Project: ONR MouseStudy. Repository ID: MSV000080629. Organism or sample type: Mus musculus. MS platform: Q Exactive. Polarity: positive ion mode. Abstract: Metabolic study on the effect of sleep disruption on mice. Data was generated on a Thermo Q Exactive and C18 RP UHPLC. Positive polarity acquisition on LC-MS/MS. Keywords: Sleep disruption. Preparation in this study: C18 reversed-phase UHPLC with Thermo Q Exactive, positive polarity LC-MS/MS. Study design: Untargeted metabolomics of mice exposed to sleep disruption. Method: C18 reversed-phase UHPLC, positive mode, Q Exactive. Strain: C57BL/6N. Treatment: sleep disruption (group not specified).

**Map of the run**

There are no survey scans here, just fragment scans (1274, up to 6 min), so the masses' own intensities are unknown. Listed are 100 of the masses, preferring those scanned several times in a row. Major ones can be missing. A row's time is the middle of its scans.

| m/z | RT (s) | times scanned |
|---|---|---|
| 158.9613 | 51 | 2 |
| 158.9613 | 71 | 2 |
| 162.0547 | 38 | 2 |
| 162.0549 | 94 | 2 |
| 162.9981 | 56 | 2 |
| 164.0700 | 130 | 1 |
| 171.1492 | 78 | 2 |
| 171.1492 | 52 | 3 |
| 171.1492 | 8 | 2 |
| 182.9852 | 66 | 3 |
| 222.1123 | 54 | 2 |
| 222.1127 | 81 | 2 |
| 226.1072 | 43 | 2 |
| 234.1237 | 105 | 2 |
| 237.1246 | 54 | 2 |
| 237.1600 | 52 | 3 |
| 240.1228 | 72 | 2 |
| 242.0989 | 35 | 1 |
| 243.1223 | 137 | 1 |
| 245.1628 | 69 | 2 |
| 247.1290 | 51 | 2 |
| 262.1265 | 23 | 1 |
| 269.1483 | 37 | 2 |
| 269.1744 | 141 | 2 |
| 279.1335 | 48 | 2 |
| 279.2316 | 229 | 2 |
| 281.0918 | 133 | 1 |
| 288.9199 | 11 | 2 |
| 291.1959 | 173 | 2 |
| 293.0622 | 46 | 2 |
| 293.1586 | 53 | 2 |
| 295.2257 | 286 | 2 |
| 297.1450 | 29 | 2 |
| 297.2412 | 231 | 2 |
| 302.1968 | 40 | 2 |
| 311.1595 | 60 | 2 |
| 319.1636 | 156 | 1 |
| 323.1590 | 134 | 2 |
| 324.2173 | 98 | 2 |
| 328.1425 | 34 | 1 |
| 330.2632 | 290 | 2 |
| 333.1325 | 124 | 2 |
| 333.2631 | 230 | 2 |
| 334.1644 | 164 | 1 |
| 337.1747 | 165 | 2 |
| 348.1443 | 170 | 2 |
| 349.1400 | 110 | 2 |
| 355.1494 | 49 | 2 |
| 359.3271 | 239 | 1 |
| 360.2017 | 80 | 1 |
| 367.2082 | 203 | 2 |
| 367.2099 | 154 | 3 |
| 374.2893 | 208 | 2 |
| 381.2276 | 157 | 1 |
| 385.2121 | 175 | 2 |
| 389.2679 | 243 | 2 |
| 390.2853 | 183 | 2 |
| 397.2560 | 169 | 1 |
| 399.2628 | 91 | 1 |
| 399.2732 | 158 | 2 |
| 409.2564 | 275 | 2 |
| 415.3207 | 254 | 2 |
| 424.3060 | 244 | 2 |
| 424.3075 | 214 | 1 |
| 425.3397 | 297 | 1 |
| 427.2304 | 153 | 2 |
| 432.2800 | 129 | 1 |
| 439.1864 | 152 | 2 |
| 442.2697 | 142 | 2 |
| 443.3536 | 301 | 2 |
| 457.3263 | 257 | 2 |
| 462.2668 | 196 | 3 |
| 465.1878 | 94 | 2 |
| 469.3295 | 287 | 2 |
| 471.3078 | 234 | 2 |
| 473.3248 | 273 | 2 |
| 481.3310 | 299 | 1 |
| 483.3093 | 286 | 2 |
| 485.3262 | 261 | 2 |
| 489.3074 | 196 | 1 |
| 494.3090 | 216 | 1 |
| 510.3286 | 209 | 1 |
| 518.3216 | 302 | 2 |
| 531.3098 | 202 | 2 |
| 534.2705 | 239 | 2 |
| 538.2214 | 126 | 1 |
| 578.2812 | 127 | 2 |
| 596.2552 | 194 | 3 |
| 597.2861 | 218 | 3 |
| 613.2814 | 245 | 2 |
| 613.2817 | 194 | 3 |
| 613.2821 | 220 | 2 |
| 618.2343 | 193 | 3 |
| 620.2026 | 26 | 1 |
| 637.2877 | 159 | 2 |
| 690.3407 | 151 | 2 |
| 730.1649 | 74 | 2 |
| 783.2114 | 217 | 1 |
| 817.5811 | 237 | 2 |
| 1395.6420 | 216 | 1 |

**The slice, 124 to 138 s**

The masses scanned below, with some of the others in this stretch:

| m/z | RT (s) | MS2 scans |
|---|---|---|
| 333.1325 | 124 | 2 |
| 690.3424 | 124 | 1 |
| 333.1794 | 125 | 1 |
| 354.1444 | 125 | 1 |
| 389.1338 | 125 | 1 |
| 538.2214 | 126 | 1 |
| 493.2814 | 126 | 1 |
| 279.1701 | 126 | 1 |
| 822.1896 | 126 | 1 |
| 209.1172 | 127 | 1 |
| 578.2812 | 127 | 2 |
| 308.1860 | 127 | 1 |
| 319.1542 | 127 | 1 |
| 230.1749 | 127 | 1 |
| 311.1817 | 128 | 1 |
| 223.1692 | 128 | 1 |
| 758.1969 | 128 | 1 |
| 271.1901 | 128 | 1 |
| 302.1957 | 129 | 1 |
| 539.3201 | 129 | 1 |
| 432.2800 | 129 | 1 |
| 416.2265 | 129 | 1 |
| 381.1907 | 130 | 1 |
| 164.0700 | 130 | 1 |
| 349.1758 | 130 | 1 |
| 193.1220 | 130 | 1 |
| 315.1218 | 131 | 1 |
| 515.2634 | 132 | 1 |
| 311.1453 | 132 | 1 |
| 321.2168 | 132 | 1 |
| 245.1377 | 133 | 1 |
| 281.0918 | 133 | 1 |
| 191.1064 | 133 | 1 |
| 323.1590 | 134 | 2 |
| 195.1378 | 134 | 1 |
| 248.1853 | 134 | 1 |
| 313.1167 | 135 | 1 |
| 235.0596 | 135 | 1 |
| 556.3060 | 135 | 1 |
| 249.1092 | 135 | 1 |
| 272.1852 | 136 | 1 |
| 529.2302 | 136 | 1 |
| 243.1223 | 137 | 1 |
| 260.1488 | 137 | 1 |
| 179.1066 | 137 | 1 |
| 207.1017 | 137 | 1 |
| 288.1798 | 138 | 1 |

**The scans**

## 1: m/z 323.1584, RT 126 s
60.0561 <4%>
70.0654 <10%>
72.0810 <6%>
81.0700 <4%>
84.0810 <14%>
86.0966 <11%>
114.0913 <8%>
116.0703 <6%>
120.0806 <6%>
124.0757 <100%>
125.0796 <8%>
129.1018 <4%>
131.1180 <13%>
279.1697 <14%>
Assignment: Tentative composition C16H23N2O5+. Confidence 0.70.
Assigned peaks:
  70.0654: C4H8N+
  72.0810: C4H10N+
  81.0700: C6H9+
  84.0810: C5H10N+
  86.0966: C5H12N+
  114.0913: C6H12NO+
  116.0703: C5H10NO2+
  120.0806: C8H10N+
  124.0757: C7H10NO+
  131.1180: C6H15N2O+
  279.1697: C15H23N2O3+

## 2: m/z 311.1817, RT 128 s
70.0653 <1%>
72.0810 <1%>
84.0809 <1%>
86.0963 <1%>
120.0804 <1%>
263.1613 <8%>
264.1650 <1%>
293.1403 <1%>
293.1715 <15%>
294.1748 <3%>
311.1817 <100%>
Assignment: Tentative composition C15H28NaO5+. Confidence 0.58.
Assigned peaks:
  263.1613: C14H24NaO3+
  293.1715: C15H26NaO4+
  311.1817: precursor

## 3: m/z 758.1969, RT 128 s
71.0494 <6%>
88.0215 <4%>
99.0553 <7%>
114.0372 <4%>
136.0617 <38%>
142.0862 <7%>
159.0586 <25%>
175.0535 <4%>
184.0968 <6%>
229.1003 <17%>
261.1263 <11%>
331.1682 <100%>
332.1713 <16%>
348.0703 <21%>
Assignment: Composition C25H42N7O14P2S+; not identified further. Confidence 0.94.
Assigned peaks:
  71.0494: C4H7O+
  99.0553: C4H7N2O+
  114.0372: C5H8NS+
  136.0617: C5H6N5+
  159.0586: C6H11N2OS+

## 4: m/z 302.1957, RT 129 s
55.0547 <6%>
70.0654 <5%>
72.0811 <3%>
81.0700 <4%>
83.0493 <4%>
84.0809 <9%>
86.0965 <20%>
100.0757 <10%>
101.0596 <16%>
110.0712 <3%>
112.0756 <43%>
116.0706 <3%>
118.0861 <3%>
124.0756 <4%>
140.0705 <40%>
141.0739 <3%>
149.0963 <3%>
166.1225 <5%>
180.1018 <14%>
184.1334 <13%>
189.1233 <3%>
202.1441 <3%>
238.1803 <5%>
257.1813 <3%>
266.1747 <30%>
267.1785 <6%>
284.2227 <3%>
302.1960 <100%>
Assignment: Likely formula C15H27NO5 ([M+H]+, ion C15H28NO5+). Confidence 0.89.
Assigned peaks:
  55.0547: C4H7+
  70.0654: C4H8N+
  72.0811: C4H10N+
  81.0700: C6H9+
  83.0493: C5H7O+
  84.0809: C5H10N+
  86.0965: C5H12N+
  100.0757: C5H10NO+
  101.0596: C5H9O2+
  112.0756: C6H10NO+
  116.0706: C5H10NO2+
  118.0861: C5H12NO2+
  124.0756: C7H10NO+
  140.0705: C7H10NO2+
  149.0963: C10H13O+
  166.1225: C10H16NO+
  184.1334: C10H18NO2+
  202.1441: C10H20NO3+
  238.1803: C14H24NO2+
  266.1747: C15H24NO3+
  302.1960: precursor

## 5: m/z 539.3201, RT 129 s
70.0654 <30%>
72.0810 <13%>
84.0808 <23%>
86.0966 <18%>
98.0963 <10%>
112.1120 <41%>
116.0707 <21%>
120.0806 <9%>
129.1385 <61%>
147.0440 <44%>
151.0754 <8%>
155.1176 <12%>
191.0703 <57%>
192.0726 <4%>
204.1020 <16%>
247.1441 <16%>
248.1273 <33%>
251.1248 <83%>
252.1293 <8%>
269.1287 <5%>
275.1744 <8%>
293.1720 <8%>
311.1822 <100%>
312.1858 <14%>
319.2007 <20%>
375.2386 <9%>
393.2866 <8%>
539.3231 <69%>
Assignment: Likely formula C30H42N4O5 ([M+H]+, ion C30H43N4O5+). A better scan would help confirm this. Confidence 0.75.
Assigned peaks:
  70.0654: C4H8N+
  72.0810: C4H10N+
  84.0808: C5H10N+
  86.0966: C5H12N+
  98.0963: C6H12N+
  112.1120: C7H14N+
  116.0707: C5H10NO2+
  120.0806: C8H10N+
  129.1385: C7H17N2+
  147.0440: C9H7O2+
  151.0754: C9H11O2+
  155.1176: C8H15N2O+
  191.0703: C11H11O3+
  204.1020: C12H14NO2+
  247.1441: C14H19N2O2+
  248.1273: C14H18NO3+
  269.1287: C16H17N2O2+
  275.1744: C16H23N2O2+
  319.2007: C18H27N2O3+
  375.2386: C20H31N4O3+
  539.3231: precursor

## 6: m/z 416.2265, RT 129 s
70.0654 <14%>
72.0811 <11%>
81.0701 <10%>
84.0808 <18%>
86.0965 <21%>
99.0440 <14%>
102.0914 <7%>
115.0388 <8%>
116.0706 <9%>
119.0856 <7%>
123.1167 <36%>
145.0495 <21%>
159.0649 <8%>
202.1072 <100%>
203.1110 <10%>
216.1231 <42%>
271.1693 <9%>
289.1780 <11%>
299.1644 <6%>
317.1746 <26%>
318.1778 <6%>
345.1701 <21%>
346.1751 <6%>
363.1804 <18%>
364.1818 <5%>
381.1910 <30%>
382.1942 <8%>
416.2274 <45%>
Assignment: Tentative composition C20H34NO8+. A better scan would help confirm this. Confidence 0.76.
Assigned peaks:
  81.0701: C6H9+
  99.0440: C5H7O2+
  115.0388: C5H7O3+
  119.0856: C9H11+
  123.1167: C9H15+
  145.0495: C6H9O4+
  159.0649: C7H11O4+
  202.1072: C9H16NO4+
  216.1231: C10H18NO4+
  271.1693: C18H23O2+
  289.1780: C18H25O3+
  299.1644: C19H23O3+
  317.1746: C19H25O4+
  345.1701: C20H25O5+
  363.1804: C20H27O6+
  381.1910: C20H29O7+
  416.2274: precursor

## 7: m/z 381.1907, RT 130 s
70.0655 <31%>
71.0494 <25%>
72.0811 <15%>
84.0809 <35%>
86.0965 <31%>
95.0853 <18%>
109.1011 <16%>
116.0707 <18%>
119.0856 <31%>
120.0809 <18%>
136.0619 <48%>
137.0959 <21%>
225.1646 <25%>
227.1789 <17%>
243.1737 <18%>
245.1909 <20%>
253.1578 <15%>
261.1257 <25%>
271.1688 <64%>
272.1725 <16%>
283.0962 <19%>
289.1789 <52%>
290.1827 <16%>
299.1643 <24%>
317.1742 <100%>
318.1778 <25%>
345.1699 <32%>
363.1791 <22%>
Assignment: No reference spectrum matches. Formula candidates: C21H25N4O3+, score 0.56. The first would be C21H24N4O3 as [M+H]+. Under C21H25N4O3+: fragments: 363.1791 C21H23N4O2+, 345.1699 C21H21N4O+, 317.1742 C20H21N4+, 299.1643 C19H23O3+, 283.0962 C18H11N4+, 271.1688 C18H23O2+, 253.1578 C18H21O+, 243.1737 C17H23O+, 227.1789 C17H23+, 225.1646 C17H21+, 137.0959 C9H13O+, 120.0809 C8H10N+, 119.0856 C9H11+, 116.0707 C5H10NO2+, 109.1011 C8H13+, 95.0853 C7H11+, 86.0965 C5H12N+, 84.0809 C5H10N+, 72.0811 C4H10N+, 71.0494 C4H7O+, 70.0655 C4H8N+. Losses from the precursor: H2O to 363.1791, 2 H2O to 345.1699, CH2O2 + H2O to 317.1742.

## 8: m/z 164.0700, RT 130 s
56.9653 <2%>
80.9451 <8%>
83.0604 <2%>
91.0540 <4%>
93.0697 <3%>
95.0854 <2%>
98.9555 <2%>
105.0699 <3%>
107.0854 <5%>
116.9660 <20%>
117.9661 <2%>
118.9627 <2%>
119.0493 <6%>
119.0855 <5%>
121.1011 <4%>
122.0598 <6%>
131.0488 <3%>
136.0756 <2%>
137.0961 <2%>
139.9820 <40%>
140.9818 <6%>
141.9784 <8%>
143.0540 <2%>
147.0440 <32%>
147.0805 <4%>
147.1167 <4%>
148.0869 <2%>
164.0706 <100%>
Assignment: Likely formula C9H9NO2 ([M+H]+, ion C9H10NO2+).

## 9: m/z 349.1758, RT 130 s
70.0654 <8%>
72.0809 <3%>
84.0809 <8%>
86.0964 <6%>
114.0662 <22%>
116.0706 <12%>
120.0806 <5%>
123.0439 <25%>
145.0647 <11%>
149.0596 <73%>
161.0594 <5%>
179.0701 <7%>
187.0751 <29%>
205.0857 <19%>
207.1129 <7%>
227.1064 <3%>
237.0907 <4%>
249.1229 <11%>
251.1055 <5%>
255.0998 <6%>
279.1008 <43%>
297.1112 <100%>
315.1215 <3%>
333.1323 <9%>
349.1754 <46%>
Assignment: Tentative composition C18H25N2O5+. A better scan would help confirm this. Confidence 0.84.
Assigned peaks:
  70.0654: C4H8N+
  84.0809: C5H10N+
  86.0964: C5H12N+
  116.0706: C5H10NO2+
  120.0806: C8H10N+
  123.0439: C7H7O2+
  145.0647: C10H9O+
  149.0596: C9H9O2+
  161.0594: C10H9O2+
  179.0701: C10H11O3+
  187.0751: C12H11O2+
  205.0857: C12H13O3+
  207.1129: C11H15N2O2+
  237.0907: C16H13O2+
  249.1229: C13H17N2O3+
  251.1055: C17H15O2+
  255.0998: C16H15O3+
  349.1754: precursor

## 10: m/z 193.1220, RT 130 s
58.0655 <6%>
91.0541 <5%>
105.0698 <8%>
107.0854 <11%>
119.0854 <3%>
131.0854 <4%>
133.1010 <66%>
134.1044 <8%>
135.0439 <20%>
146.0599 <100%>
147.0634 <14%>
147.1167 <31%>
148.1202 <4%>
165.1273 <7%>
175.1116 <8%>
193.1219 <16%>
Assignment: Composition C12H17O2+; not identified further. Confidence 0.99.
Assigned peaks:
  91.0541: C7H7+
  105.0698: C8H9+
  107.0854: C8H11+
  131.0854: C10H11+
  133.1010: C10H13+
  135.0439: C8H7O2+
  147.1167: C11H15+
  165.1273: C11H17O+
  175.1116: C12H15O+
  193.1219: precursor

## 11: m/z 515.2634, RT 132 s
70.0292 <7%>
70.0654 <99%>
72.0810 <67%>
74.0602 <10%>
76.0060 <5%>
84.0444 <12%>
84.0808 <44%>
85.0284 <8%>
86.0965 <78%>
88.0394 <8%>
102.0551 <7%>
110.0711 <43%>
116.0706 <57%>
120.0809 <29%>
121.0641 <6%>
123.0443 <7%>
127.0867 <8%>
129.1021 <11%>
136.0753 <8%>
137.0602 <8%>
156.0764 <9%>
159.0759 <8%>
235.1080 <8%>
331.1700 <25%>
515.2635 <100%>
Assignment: Tentative composition C28H36N4NaO4+. Another ion of the same compound would help confirm this. Confidence 0.63.
Assigned peaks:
  70.0292: C3H4NO+
  70.0654: C4H8N+
  72.0810: C4H10N+
  74.0602: C3H8NO+
  84.0444: C4H6NO+
  84.0808: C5H10N+
  85.0284: C4H5O2+
  86.0965: C5H12N+
  88.0394: C3H6NO2+
  102.0551: C4H8NO2+
  110.0711: C5H8N3+
  116.0706: C5H10NO2+
  120.0809: C8H10N+
  121.0641: C8H9O+
  123.0443: C7H7O2+
  127.0867: C6H11N2O+
  129.1021: C6H13N2O+
  136.0753: C8H10NO+
  137.0602: C8H9O2+
  156.0764: C6H10N3O2+
  159.0759: C6H11N2O3+
  331.1700: C23H23O2+
  515.2635: precursor

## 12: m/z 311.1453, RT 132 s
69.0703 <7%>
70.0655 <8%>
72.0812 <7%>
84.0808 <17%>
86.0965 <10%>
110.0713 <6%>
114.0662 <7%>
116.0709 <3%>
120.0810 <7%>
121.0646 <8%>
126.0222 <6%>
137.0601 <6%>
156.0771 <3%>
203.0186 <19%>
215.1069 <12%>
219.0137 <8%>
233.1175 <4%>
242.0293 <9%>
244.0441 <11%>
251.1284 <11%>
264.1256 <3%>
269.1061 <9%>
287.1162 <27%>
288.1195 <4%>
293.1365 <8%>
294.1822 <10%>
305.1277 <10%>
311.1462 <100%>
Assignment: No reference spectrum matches. Formula: undetermined. Losses from the precursor: H2O to 293.1365. By mass alone: 116.0709 C5H10NO2+, 86.0965 C5H12N+, 84.0808 C5H10N+, 72.0812 C4H10N+, 70.0655 C4H8N+, 69.0703 C5H9+. Commonly read as 86.0965 (leucine or isoleucine immonium), 84.0808 (lysine or pipecolate immonium), 70.0655 (proline immonium), though other structures fit.

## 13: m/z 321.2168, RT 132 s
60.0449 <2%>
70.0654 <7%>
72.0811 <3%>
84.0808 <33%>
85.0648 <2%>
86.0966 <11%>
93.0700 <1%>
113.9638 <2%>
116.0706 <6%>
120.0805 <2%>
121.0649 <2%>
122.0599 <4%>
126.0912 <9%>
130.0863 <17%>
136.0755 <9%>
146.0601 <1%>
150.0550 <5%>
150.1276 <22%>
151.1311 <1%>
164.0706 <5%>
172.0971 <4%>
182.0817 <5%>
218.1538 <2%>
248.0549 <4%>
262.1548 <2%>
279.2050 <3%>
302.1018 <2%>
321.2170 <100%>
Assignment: Tentative composition C18H29N2O3+. A better scan would help confirm this. Confidence 0.72.
Assigned peaks:
  60.0449: C2H6NO+
  70.0654: C4H8N+
  72.0811: C4H10N+
  84.0808: C5H10N+
  85.0648: C5H9O+
  86.0966: C5H12N+
  93.0700: C7H9+
  116.0706: C5H10NO2+
  120.0805: C8H10N+
  121.0649: C8H9O+
  122.0599: C7H8NO+
  126.0912: C7H12NO+
  130.0863: C6H12NO2+
  136.0755: C8H10NO+
  146.0601: C9H8NO+
  150.0550: C8H8NO2+
  150.1276: C10H16N+
  164.0706: C9H10NO2+
  172.0971: C8H14NO3+
  182.0817: C9H12NO3+
  218.1538: C14H20NO+
  279.2050: C16H27N2O2+
  321.2170: precursor

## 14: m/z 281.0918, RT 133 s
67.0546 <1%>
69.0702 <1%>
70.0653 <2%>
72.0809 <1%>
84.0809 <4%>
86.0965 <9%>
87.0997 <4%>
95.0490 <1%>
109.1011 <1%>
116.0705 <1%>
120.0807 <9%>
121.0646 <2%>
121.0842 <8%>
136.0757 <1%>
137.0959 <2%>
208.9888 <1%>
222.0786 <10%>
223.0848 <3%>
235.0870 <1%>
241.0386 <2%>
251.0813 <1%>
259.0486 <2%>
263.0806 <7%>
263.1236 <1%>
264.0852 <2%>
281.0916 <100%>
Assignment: Likely formula C16H12N2O3 ([M+H]+, ion C16H13N2O3+).

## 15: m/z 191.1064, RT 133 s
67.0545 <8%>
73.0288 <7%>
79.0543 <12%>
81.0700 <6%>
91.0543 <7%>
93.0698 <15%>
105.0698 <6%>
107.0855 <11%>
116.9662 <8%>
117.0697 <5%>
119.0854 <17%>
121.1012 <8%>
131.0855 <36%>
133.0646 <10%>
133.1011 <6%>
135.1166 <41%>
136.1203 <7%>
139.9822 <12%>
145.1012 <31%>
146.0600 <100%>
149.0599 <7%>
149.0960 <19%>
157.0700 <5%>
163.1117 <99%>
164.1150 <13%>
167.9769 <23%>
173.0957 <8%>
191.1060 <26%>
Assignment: Composition C12H15O2+; not identified further. Confidence 0.98.
Ranked candidates:
  Ligustilide, CCCC=C1OC(=O)C2=C1CCC=C2 as [M+H]+, p=0.18
  2,9-dimethyldeca-2,4,6,8-tetraenedial, CC(C=O)=CC=CC=CC=C(C)C=O as [M+H]+, p=0.04
  O=C1CC2CCC(=O)C2CC=CCCO1 as [M+H-H2O]+, p=0.03
  something else, p=0.75
Assigned peaks:
  67.0545: C5H7+
  73.0288: C3H5O2+
  79.0543: C6H7+
  81.0700: C6H9+
  91.0543: C7H7+
  93.0698: C7H9+
  105.0698: C8H9+
  107.0855: C8H11+
  117.0697: C9H9+
  119.0854: C9H11+
  131.0855: C10H11+
  133.0646: C9H9O+
  133.1011: C10H13+
  135.1166: C10H15+
  145.1012: C11H13+
  149.0599: C9H9O2+
  149.0960: C10H13O+
  163.1117: C11H15O+
  173.0957: C12H13O+
  191.1060: precursor

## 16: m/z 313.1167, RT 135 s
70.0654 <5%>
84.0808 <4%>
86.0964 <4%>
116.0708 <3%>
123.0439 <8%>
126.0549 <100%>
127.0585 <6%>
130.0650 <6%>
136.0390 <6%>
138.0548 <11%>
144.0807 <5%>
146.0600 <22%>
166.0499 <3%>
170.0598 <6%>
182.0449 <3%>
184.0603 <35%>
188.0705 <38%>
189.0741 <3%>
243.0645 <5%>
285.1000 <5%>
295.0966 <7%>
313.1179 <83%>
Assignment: Tentatively Calipyridone C, Cc1cc(O)cc(=O)n1C(Cc1c[nH]c2ccccc12)C(=O)O (C17H16N2O4, [M+H]+). Confidence 0.51.
Ranked candidates for C17H16N2O4 [M+H]+:
  Calipyridone C, Cc1cc(O)cc(=O)n1C(Cc1c[nH]c2ccccc12)C(=O)O, p=0.51
  2-(2,6-dihydroxyanilino)-3-(1H-indol-3-yl)propanoic acid, O=C(O)C(Cc1c[nH]c2ccccc12)Nc1c(O)cccc1O, p=0.03
  something else, p=0.46
Assigned peaks:
  70.0654: C4H8N+
  84.0808: C5H10N+
  123.0439: C7H7O2+
  126.0549: C6H8NO2+
  130.0650: C9H8N+
  136.0390: C7H6NO2+
  138.0548: C7H8NO2+
  144.0807: C10H10N+
  146.0600: C9H8NO+
  170.0598: C11H8NO+
  184.0603: C8H10NO4+
  188.0705: C11H10NO2+
  243.0645: C14H11O4+
  313.1179: precursor

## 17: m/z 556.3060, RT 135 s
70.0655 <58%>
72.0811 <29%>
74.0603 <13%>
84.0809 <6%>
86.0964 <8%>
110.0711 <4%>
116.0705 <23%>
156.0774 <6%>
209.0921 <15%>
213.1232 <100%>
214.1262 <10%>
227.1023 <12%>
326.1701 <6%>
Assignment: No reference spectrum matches. Formula: undetermined. By mass alone: 116.0705 C5H10NO2+, 86.0964 C5H12N+, 84.0809 C5H10N+, 74.0603 C3H8NO+, 72.0811 C4H10N+, 70.0655 C4H8N+. Commonly read as 70.0655 (proline immonium), though other structures fit.

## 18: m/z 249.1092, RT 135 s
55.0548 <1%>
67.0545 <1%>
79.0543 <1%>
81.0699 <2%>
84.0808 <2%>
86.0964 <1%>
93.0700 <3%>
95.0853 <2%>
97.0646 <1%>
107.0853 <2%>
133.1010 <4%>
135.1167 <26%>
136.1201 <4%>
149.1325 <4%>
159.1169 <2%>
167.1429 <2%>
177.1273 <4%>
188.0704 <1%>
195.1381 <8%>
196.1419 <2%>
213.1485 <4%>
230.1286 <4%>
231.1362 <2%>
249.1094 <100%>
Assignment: Likely formula C12H18O4 ([M+Na]+, ion C12H18NaO4+). Confidence 0.77.
Assigned peaks:
  55.0548: C4H7+
  67.0545: C5H7+
  79.0543: C6H7+
  81.0699: C6H9+
  93.0700: C7H9+
  95.0853: C7H11+
  97.0646: C6H9O+
  107.0853: C8H11+
  133.1010: C10H13+
  135.1167: C10H15+
  249.1094: precursor

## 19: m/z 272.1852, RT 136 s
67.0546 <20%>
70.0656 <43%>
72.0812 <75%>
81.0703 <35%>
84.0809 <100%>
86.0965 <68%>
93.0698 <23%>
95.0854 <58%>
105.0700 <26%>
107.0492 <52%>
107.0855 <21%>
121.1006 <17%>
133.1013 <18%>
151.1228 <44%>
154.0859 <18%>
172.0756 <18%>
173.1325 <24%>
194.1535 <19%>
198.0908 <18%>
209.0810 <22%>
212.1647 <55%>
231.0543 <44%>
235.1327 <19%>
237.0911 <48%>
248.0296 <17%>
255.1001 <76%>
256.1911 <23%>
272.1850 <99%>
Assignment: Tentative composition C14H26NO4+. A better scan would help confirm this. Confidence 0.87.
Assigned peaks:
  67.0546: C5H7+
  70.0656: C4H8N+
  72.0812: C4H10N+
  81.0703: C6H9+
  84.0809: C5H10N+
  86.0965: C5H12N+
  93.0698: C7H9+
  95.0854: C7H11+
  105.0700: C8H9+
  107.0492: C7H7O+
  107.0855: C8H11+
  133.1013: C10H13+
  154.0859: C8H12NO2+
  173.1325: C13H17+
  194.1535: C12H20NO+
  212.1647: C12H22NO2+
  272.1850: precursor

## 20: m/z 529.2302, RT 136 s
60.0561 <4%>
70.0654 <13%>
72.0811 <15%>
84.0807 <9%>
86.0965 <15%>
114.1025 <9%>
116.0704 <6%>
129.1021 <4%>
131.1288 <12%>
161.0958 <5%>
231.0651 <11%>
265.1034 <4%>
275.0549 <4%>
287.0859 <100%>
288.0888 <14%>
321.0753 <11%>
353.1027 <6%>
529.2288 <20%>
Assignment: Likely formula C26H32N4O8 ([M+H]+, ion C26H33N4O8+). A better scan would help confirm this. Confidence 0.84.
Ranked candidates for C26H32N4O8 [M+H]+:
  NC(Cc1ccccc1)C(=O)NC(CCC(=O)O)C(=O)NC(CO)C(=O)NC(Cc1ccccc1)C(=O)O (in silico), p=0.17
  something else, p=0.83
Assigned peaks:
  70.0654: C4H8N+
  72.0811: C4H10N+
  84.0807: C5H10N+
  86.0965: C5H12N+
  114.1025: C5H12N3+
  116.0704: C5H10NO2+
  131.1288: C5H15N4+
  161.0958: C11H13O+
  265.1034: C9H17N2O7+
  321.0753: C19H13O5+
  353.1027: C20H17O6+
  529.2288: precursor

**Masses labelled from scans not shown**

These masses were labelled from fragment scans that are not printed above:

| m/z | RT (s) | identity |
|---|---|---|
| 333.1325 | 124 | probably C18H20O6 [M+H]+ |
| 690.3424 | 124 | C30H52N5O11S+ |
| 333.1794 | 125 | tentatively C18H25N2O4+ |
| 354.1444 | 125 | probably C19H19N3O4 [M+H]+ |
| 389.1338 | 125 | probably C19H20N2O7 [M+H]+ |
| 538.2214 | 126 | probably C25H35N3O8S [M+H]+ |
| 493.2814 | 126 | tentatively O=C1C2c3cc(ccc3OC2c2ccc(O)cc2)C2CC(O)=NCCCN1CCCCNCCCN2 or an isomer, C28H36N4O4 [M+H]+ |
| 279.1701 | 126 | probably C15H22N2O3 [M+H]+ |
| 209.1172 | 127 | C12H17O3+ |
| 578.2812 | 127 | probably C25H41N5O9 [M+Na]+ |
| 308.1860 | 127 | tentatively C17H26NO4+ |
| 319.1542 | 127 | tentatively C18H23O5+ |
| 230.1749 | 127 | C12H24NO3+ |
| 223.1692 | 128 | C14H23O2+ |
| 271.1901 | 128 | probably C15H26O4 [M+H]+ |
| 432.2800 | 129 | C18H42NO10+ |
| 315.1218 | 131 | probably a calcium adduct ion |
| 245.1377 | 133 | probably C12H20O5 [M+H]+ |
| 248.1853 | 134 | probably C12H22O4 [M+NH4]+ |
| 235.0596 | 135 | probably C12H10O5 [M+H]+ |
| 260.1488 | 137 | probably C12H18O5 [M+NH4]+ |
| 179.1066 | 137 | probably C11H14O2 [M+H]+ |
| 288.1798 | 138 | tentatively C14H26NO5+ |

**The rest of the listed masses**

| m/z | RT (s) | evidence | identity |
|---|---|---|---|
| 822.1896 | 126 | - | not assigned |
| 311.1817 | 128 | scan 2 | tentatively C15H28NaO5+ |
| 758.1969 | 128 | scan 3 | C25H42N7O14P2S+ |
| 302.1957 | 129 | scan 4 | probably C15H27NO5 [M+H]+ |
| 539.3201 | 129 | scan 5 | probably C30H42N4O5 [M+H]+ |
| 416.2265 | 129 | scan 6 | tentatively C20H34NO8+ |
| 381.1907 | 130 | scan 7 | not assigned |
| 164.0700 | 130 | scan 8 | probably C9H9NO2 [M+H]+ |
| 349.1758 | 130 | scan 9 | tentatively C18H25N2O5+ |
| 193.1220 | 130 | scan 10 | C12H17O2+ |
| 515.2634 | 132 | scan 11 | tentatively C28H36N4NaO4+ |
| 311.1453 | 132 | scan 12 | not assigned |
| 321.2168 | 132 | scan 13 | tentatively C18H29N2O3+ |
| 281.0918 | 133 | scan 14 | probably C16H12N2O3 [M+H]+ |
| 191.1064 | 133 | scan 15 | C12H15O2+ |
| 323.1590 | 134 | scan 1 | tentatively C16H23N2O5+ |
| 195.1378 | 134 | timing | probably [M+H-2H2O]+ of the molecule that gives 248.1853 (C12H22O4) |
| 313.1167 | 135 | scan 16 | tentatively Calipyridone C, C17H16N2O4 [M+H]+ |
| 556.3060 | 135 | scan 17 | not assigned |
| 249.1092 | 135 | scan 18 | probably C12H18O4 [M+Na]+ |
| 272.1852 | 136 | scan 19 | tentatively C14H26NO4+ |
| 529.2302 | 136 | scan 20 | probably C26H32N4O8 [M+H]+ |
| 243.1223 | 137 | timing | probably [M+H]+ of the molecule that gives 260.1488 (C12H18O5) |
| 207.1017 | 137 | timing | probably [M+H-2H2O]+ of the molecule that gives 260.1488 (C12H18O5) |

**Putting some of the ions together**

- At 134 s, 2 masses probably come from one molecule, C12H22O4: 248.1853 [M+NH4]+ and 195.1378 [M+H-2H2O]+.
- At 137 s, 3 masses probably come from one molecule, C12H18O5: 260.1488 [M+NH4]+, 243.1223 [M+H]+ and 207.1017 [M+H-2H2O]+.